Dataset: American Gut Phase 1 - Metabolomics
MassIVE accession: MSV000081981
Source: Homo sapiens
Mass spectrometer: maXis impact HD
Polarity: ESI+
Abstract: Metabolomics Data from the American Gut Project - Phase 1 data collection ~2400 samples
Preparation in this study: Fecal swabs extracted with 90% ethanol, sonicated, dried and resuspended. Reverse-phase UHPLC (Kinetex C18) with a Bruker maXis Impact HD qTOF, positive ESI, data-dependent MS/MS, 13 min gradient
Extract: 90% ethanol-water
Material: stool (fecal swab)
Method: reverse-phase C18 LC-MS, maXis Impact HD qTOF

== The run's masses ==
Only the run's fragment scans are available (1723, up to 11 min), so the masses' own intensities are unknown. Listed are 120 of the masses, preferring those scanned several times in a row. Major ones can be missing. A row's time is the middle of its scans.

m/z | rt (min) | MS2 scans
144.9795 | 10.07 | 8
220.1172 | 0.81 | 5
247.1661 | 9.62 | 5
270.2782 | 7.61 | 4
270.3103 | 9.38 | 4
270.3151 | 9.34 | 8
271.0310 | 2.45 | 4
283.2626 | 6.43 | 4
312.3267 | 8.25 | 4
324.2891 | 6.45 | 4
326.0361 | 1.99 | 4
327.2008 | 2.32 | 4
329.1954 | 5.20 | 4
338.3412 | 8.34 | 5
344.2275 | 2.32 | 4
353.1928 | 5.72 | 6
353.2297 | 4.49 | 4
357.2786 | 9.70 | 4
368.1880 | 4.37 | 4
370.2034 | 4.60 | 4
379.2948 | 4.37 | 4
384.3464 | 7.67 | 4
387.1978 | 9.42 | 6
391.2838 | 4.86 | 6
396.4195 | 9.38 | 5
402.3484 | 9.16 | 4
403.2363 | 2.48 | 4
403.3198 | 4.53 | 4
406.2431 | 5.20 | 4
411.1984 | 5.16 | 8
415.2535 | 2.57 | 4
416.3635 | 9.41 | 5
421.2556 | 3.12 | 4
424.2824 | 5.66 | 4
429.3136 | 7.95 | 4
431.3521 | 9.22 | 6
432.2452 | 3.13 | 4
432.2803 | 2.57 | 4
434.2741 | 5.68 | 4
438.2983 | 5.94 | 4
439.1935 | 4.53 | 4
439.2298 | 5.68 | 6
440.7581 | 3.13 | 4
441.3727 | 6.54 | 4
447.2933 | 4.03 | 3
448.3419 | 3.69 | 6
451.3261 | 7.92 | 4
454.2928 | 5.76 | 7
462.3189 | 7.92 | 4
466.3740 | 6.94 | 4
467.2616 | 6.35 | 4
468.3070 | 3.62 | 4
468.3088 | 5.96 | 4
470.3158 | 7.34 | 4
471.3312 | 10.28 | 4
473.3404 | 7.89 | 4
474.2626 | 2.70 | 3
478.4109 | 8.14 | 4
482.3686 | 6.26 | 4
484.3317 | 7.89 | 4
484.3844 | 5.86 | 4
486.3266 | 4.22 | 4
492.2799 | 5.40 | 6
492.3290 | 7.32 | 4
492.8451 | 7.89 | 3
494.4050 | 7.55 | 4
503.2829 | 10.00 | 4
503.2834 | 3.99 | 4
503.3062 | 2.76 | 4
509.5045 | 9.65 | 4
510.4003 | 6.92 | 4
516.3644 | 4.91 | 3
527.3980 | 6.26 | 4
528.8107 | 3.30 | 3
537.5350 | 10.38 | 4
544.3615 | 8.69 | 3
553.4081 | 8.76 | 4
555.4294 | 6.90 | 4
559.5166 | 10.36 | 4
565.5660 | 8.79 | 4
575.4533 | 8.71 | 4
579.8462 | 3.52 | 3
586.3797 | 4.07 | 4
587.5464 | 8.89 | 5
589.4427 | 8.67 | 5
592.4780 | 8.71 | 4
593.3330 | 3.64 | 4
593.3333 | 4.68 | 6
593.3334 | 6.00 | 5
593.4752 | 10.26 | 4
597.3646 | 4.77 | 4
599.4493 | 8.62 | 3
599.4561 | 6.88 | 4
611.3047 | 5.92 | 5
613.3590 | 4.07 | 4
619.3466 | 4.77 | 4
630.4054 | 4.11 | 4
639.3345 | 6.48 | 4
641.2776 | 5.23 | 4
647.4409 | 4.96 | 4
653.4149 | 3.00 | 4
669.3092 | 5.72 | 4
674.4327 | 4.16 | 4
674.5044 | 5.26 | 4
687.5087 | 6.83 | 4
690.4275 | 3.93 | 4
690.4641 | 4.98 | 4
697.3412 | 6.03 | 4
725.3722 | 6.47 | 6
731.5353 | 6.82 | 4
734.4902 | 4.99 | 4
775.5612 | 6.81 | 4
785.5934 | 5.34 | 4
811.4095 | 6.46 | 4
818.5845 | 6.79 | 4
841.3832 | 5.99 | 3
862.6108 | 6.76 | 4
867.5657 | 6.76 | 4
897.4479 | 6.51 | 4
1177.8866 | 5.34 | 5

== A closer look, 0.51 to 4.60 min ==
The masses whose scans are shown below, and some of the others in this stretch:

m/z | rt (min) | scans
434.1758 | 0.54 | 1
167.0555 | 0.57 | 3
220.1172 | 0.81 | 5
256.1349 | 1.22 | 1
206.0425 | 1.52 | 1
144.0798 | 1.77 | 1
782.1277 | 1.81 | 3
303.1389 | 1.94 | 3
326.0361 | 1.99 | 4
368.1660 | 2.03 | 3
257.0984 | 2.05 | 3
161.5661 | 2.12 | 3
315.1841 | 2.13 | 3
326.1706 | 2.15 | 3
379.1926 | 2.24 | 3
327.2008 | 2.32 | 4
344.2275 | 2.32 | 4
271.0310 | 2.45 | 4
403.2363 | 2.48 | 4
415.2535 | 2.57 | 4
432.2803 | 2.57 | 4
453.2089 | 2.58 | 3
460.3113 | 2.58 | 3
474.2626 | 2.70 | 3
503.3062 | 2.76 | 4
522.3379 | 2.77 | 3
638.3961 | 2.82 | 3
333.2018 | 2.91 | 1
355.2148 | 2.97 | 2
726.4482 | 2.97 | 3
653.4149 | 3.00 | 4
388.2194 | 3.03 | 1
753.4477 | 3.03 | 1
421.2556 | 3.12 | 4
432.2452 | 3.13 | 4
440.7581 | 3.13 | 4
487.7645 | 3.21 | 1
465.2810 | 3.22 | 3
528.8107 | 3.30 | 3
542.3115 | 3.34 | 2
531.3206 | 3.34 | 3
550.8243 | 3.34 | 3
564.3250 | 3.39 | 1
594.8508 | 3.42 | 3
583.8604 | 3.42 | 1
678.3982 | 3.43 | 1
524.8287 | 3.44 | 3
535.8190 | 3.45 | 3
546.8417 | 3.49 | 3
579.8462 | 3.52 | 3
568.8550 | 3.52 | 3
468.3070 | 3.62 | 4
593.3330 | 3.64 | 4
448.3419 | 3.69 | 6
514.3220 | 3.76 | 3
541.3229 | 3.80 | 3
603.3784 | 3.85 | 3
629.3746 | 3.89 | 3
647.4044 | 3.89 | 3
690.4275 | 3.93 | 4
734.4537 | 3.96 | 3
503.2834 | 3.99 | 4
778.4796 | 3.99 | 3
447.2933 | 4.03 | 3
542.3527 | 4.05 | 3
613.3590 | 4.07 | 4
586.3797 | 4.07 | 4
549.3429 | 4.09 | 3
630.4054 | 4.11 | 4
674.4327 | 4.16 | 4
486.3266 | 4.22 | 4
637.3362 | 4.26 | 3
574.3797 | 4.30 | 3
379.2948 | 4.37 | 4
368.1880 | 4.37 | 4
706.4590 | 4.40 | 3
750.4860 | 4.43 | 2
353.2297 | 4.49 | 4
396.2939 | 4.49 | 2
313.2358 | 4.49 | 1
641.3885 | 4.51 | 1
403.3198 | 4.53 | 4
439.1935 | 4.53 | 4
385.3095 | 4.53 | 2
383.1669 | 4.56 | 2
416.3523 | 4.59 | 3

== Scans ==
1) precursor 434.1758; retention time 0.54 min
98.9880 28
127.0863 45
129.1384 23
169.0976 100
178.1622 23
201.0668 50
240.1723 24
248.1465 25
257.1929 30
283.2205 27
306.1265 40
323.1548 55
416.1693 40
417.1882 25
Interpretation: Small ions: 129.1384 C7H17N2+.

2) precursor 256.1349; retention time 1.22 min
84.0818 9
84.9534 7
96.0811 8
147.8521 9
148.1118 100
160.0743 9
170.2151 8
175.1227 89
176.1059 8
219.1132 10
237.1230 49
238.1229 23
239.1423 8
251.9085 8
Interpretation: Mass differences fit H2O to 238.1229. Small ions: 148.1118 C10H14N+, 96.0811 C6H10N+.

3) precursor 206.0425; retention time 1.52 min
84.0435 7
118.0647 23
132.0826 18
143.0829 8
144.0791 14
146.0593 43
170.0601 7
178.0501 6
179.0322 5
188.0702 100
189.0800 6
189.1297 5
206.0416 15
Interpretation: Small ions: 118.0647 C8H8N+, 84.0435 C4H6NO+.

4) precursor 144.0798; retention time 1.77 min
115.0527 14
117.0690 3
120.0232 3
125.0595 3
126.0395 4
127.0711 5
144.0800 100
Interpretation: Mass differences fit HCN to 117.0690. Best ion formula, uncertain: C10H10N+. A better scan would help confirm this.

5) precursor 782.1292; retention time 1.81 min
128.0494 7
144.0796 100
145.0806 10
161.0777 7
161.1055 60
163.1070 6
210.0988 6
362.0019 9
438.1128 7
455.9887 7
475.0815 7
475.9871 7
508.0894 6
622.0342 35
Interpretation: Small ions: 163.1070 C6H15N2O3+, 144.0796 C10H10N+, 128.0494 C9H6N+.

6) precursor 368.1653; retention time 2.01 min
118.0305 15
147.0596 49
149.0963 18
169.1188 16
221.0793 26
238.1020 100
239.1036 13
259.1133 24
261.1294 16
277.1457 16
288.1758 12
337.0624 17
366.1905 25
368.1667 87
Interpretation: Small ions: 149.0963 C10H13O+.

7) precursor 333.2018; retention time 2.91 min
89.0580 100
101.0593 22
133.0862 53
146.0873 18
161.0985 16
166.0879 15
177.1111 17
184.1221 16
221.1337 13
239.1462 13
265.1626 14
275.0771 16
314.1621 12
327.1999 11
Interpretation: Small ions: 133.0862 C6H13O3+. Commonly read as 133.0862 (polyethylene glycol unit), though other structures fit.

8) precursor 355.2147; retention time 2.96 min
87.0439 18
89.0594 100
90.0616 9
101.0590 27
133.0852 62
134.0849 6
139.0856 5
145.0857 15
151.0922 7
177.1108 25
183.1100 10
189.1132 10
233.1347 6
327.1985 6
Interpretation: Small ions: 89.0594 C4H9O2+, 87.0439 C4H7O2+. Commonly read as 89.0594 (polyethylene glycol unit), though other structures fit.

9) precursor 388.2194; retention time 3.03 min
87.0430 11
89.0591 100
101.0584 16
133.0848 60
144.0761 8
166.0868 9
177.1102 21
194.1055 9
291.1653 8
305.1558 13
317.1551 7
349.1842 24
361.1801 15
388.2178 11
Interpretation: Small ions: 166.0868 C9H12NO2+, 144.0761 C5H10N3O2+, 89.0591 C4H9O2+, 87.0430 C4H7O2+. Commonly read as 89.0591 (polyethylene glycol unit), though other structures fit.

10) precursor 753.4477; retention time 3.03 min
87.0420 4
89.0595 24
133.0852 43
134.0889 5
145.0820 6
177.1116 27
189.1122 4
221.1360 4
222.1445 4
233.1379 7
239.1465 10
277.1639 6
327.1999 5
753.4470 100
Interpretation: Peaks explained: 177.1116 C8H17O4+, 133.0852 C6H13O3+, 89.0595 C4H9O2+. Best ion formula, uncertain: C33H69O18+. (p = 0.56)

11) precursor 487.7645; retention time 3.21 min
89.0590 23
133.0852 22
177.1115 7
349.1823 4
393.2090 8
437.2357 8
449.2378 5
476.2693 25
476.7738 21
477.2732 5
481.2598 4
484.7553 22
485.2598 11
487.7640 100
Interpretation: Small ions: 89.0590 C4H9O2+. Commonly read as 89.0590 (polyethylene glycol unit), though other structures fit.

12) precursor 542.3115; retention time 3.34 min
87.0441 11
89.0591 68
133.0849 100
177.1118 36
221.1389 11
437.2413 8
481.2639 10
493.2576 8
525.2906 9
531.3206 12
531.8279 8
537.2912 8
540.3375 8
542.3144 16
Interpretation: Small ions: 89.0591 C4H9O2+, 87.0441 C4H7O2+. Commonly read as 89.0591 (polyethylene glycol unit), though other structures fit.

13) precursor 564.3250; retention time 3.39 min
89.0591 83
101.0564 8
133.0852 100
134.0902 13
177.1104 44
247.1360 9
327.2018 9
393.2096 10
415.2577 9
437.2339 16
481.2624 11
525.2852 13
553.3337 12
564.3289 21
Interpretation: Small ions: 89.0591 C4H9O2+. Commonly read as 89.0591 (polyethylene glycol unit), though other structures fit.

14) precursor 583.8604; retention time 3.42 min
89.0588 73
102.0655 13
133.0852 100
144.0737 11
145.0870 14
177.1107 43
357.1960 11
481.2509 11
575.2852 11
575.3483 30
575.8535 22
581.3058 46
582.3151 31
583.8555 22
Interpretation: Small ions: 102.0655 C3H8N3O+, 89.0588 C4H9O2+. Commonly read as 89.0588 (polyethylene glycol unit), though other structures fit.

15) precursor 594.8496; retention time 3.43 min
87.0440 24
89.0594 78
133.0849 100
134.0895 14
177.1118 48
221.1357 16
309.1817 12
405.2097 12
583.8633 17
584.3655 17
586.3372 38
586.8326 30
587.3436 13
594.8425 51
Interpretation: Small ions: 89.0594 C4H9O2+, 87.0440 C4H7O2+. Commonly read as 89.0594 (polyethylene glycol unit), though other structures fit.

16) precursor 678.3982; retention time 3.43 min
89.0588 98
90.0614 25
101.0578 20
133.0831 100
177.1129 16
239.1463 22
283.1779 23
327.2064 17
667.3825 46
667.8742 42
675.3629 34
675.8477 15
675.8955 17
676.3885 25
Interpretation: Small ions: 89.0588 C4H9O2+. Commonly read as 89.0588 (polyethylene glycol unit), though other structures fit.

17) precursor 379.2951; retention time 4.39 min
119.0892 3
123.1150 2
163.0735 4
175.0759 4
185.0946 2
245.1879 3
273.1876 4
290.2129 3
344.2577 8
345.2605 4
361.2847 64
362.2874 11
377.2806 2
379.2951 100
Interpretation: Mass differences fit H2O to 361.2847, H2O + NH3 to 344.2577. Assigned ions: 361.2847 C22H37N2O2+, 344.2577 C22H34NO2+, 175.0759 C11H11O2+. C22H39N2O3+; most likely C22H38N2O3 as [M+H]+. No structure assigned. (p = 0.79)

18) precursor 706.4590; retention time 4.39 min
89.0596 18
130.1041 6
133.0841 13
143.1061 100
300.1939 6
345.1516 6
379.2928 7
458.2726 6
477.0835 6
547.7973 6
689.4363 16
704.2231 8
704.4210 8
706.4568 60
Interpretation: Best ion formula, uncertain: C32H68NO15+. A better scan would help confirm this. (p = 0.81)

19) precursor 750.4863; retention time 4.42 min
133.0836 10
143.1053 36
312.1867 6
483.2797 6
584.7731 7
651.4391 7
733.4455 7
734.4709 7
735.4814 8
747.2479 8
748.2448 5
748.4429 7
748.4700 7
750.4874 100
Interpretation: Best ion formula, uncertain: C34H72NO16+. A better scan would help confirm this.

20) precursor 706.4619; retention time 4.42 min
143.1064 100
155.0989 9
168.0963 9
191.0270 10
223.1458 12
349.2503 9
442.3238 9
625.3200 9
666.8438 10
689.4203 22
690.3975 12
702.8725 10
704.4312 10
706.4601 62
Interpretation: Best ion formula, uncertain: C32H68NO15+. A better scan would help confirm this. (p = 0.81)

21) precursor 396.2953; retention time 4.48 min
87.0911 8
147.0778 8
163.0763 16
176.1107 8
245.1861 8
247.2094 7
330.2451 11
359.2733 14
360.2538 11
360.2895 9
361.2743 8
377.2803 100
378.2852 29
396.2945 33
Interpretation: Small ions: 87.0911 C4H11N2+.

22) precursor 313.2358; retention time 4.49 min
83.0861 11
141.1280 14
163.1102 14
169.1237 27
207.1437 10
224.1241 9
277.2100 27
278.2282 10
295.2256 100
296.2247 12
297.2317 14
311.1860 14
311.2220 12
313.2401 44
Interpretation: Mass differences fit H2O to 295.2256. C18H33O4+; most likely C18H32O4 as [M+H]+. No structure assigned. A better scan would help confirm this. (p = 0.73)

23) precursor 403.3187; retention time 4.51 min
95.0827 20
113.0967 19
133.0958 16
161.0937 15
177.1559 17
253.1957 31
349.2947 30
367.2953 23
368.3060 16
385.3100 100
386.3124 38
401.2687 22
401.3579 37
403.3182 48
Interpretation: Mass differences fit 2 H2O to 367.2953. Ion formula C26H43O3+; adduct and structure open. A better scan would help confirm this. Some main peaks are unassigned, so the spectrum may be mixed.

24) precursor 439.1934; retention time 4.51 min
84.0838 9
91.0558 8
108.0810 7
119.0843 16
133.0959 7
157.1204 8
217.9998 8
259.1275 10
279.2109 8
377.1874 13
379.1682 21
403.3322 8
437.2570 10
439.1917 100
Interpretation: Ion formula C20H32NaO9+; adduct and structure open. A better scan would help confirm this.

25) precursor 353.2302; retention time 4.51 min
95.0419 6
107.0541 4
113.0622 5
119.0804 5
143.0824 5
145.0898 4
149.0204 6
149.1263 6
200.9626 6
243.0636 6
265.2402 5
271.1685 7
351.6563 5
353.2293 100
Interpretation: Best ion formula, uncertain: C20H33O5+. A better scan would help confirm this.

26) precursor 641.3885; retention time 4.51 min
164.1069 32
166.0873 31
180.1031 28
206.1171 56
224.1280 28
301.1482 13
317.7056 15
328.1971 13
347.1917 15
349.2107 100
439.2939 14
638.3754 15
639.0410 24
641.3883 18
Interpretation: Best ion formula, uncertain: C35H53N4O7+. A better scan would help confirm this. (p = 0.57)

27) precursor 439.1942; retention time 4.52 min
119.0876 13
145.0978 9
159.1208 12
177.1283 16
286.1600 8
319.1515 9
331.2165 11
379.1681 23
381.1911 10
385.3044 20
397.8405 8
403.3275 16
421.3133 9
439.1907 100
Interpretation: Best ion formula, uncertain: C20H32NaO9+. A better scan would help confirm this.

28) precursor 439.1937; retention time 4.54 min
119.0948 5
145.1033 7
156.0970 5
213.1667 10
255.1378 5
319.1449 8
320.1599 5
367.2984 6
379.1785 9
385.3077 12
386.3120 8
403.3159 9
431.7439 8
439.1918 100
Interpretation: Best ion formula, uncertain: C20H32NaO9+. A better scan would help confirm this.

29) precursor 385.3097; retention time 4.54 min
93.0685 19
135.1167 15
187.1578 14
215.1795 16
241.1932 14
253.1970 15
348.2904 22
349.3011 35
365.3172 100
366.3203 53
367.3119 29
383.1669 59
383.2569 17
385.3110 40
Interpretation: Best ion formula, uncertain: C26H41O2+. A better scan would help confirm this. Some main peaks are unassigned, so the spectrum may be mixed.

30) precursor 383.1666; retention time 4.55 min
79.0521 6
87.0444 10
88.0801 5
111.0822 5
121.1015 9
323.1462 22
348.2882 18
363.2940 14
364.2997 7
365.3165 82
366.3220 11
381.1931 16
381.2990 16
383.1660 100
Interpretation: Mass differences fit C2H4O2 to 323.1462. Best ion formula, uncertain: C17H28NaO8+. A better scan would help confirm this. Some main peaks are unassigned, so the spectrum may be mixed.

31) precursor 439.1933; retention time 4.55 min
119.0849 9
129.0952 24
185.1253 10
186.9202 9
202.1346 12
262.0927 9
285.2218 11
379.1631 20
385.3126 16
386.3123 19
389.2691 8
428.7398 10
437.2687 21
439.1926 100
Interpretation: Best ion formula, uncertain: C20H32NaO9+. A better scan would help confirm this.

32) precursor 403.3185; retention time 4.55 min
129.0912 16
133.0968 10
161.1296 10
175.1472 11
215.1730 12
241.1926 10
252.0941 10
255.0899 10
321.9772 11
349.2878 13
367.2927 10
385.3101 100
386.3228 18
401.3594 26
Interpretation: Mass differences fit 3 H2O to 349.2878. Ion formula C26H43O3+; adduct and structure open. A better scan would help confirm this. (p = 0.95)

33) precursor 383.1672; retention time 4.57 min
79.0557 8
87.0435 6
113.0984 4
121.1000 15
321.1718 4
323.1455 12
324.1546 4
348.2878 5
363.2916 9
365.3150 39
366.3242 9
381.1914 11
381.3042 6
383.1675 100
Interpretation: Mass differences fit C2H4O2 to 323.1455. Best ion formula, uncertain: C17H28NaO8+. A better scan would help confirm this.

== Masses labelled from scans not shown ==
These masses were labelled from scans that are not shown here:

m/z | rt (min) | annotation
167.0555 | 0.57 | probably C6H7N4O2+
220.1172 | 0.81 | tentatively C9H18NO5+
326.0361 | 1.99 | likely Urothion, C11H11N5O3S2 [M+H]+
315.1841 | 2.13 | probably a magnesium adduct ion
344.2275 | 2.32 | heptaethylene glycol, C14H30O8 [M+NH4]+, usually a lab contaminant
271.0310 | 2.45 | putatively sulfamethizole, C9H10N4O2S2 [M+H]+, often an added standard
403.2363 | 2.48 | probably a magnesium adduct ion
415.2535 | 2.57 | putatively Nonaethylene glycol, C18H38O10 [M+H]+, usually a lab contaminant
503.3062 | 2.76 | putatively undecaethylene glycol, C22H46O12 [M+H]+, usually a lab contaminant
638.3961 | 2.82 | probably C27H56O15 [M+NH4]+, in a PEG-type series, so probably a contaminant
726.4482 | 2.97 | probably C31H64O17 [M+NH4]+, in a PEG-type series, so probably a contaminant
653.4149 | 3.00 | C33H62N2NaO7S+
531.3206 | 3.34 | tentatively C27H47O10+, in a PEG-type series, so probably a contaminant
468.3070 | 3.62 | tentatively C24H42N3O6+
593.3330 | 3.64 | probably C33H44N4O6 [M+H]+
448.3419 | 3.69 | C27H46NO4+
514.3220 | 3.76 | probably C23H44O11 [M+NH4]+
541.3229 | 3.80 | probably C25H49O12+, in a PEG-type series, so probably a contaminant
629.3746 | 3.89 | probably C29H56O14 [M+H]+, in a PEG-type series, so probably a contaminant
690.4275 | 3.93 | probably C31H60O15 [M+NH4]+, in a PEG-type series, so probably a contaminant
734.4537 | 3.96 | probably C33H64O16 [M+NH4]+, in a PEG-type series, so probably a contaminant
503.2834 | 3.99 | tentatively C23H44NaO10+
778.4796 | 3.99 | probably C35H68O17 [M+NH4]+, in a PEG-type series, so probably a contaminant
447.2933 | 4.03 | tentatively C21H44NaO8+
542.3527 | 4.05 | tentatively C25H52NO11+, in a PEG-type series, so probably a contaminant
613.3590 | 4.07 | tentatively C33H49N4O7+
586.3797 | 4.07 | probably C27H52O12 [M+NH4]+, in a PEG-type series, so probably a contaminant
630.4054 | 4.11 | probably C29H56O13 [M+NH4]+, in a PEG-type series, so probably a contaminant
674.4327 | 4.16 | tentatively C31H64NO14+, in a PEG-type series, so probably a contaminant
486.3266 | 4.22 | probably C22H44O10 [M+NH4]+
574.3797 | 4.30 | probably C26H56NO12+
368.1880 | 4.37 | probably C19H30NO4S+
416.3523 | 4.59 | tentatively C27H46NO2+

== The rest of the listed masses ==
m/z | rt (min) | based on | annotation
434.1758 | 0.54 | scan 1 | unknown
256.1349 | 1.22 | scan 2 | unknown
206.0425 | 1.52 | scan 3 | unknown
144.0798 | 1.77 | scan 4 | tentatively C10H10N+
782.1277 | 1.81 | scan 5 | unknown
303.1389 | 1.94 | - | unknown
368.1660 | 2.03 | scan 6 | unknown
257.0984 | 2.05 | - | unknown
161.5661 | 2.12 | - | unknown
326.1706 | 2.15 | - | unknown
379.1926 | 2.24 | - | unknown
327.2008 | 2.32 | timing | probably [M+H]+ of the molecule that gives 344.2275 (heptaethylene glycol), usually a lab contaminant
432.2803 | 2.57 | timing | probably [M+NH4]+ of the molecule that gives 415.2535 (putatively Nonaethylene glycol), usually a lab contaminant
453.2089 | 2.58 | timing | probably [M+K]+ of the molecule that gives 415.2535 (putatively Nonaethylene glycol), usually a lab contaminant
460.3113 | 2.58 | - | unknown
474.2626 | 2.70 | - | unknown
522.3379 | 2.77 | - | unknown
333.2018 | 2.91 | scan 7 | unknown
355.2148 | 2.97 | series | probably an ethoxylated polymer, one of a series 44.026 Da apart in neutral mass
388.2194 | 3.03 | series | probably an ethoxylated polymer, one of a series 44.026 Da apart in neutral mass
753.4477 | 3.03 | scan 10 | tentatively C33H69O18+
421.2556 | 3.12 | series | probably an ethoxylated polymer, one of a series 44.026 Da apart in neutral mass
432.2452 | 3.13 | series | probably an ethoxylated polymer, one of a series 44.026 Da apart in neutral mass
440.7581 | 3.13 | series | probably an ethoxylated polymer, one of a series 44.026 Da apart in neutral mass
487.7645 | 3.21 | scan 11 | unknown
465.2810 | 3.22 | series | probably an ethoxylated polymer, one of a series 44.026 Da apart in neutral mass
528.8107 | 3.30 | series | probably an ethoxylated polymer, one of a series 44.026 Da apart in neutral mass
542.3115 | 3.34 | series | probably an ethoxylated polymer, one of a series 44.026 Da apart in neutral mass
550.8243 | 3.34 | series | probably an ethoxylated polymer, one of a series 44.026 Da apart in neutral mass
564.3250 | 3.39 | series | probably an ethoxylated polymer, one of a series 44.026 Da apart in neutral mass
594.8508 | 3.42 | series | probably an ethoxylated polymer, one of a series 44.026 Da apart in neutral mass
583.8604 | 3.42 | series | probably an ethoxylated polymer, one of a series 44.026 Da apart in neutral mass
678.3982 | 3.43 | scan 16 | unknown
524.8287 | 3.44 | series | probably an ethoxylated polymer, one of a series 44.026 Da apart in neutral mass
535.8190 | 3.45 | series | probably an ethoxylated polymer, one of a series 44.026 Da apart in neutral mass
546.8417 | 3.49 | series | probably an ethoxylated polymer, one of a series 44.026 Da apart in neutral mass
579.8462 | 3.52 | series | probably an ethoxylated polymer, one of a series 44.026 Da apart in neutral mass
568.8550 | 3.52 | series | probably an ethoxylated polymer, one of a series 44.026 Da apart in neutral mass
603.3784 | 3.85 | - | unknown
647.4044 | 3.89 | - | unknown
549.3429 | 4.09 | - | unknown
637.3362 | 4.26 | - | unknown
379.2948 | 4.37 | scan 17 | probably C22H38N2O3 [M+H]+
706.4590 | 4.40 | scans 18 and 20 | tentatively C32H68NO15+
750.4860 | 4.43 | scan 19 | tentatively C34H72NO16+
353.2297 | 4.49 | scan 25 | tentatively C20H33O5+
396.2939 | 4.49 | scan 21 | unknown
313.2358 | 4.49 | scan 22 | probably C18H32O4 [M+H]+
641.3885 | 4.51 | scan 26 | tentatively C35H53N4O7+
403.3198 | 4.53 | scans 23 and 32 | probably C26H43O3+ (the spectrum may be mixed)
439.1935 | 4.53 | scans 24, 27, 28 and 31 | probably C20H32NaO9+
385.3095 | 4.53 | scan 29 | tentatively C26H41O2+ (the spectrum may be mixed)
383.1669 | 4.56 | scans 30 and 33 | tentatively C17H28NaO8+ (the spectrum may be mixed)

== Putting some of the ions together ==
- At 2.32 min, 2 masses probably come from one molecule, heptaethylene glycol (C14H30O8), usually a lab contaminant: 344.2275 [M+NH4]+ and 327.2008 [M+H]+.
- At 2.57 min, 3 masses probably come from one molecule, putatively Nonaethylene glycol (C18H38O10), usually a lab contaminant: 415.2535 [M+H]+, 432.2803 [M+NH4]+ and 453.2089 [M+K]+.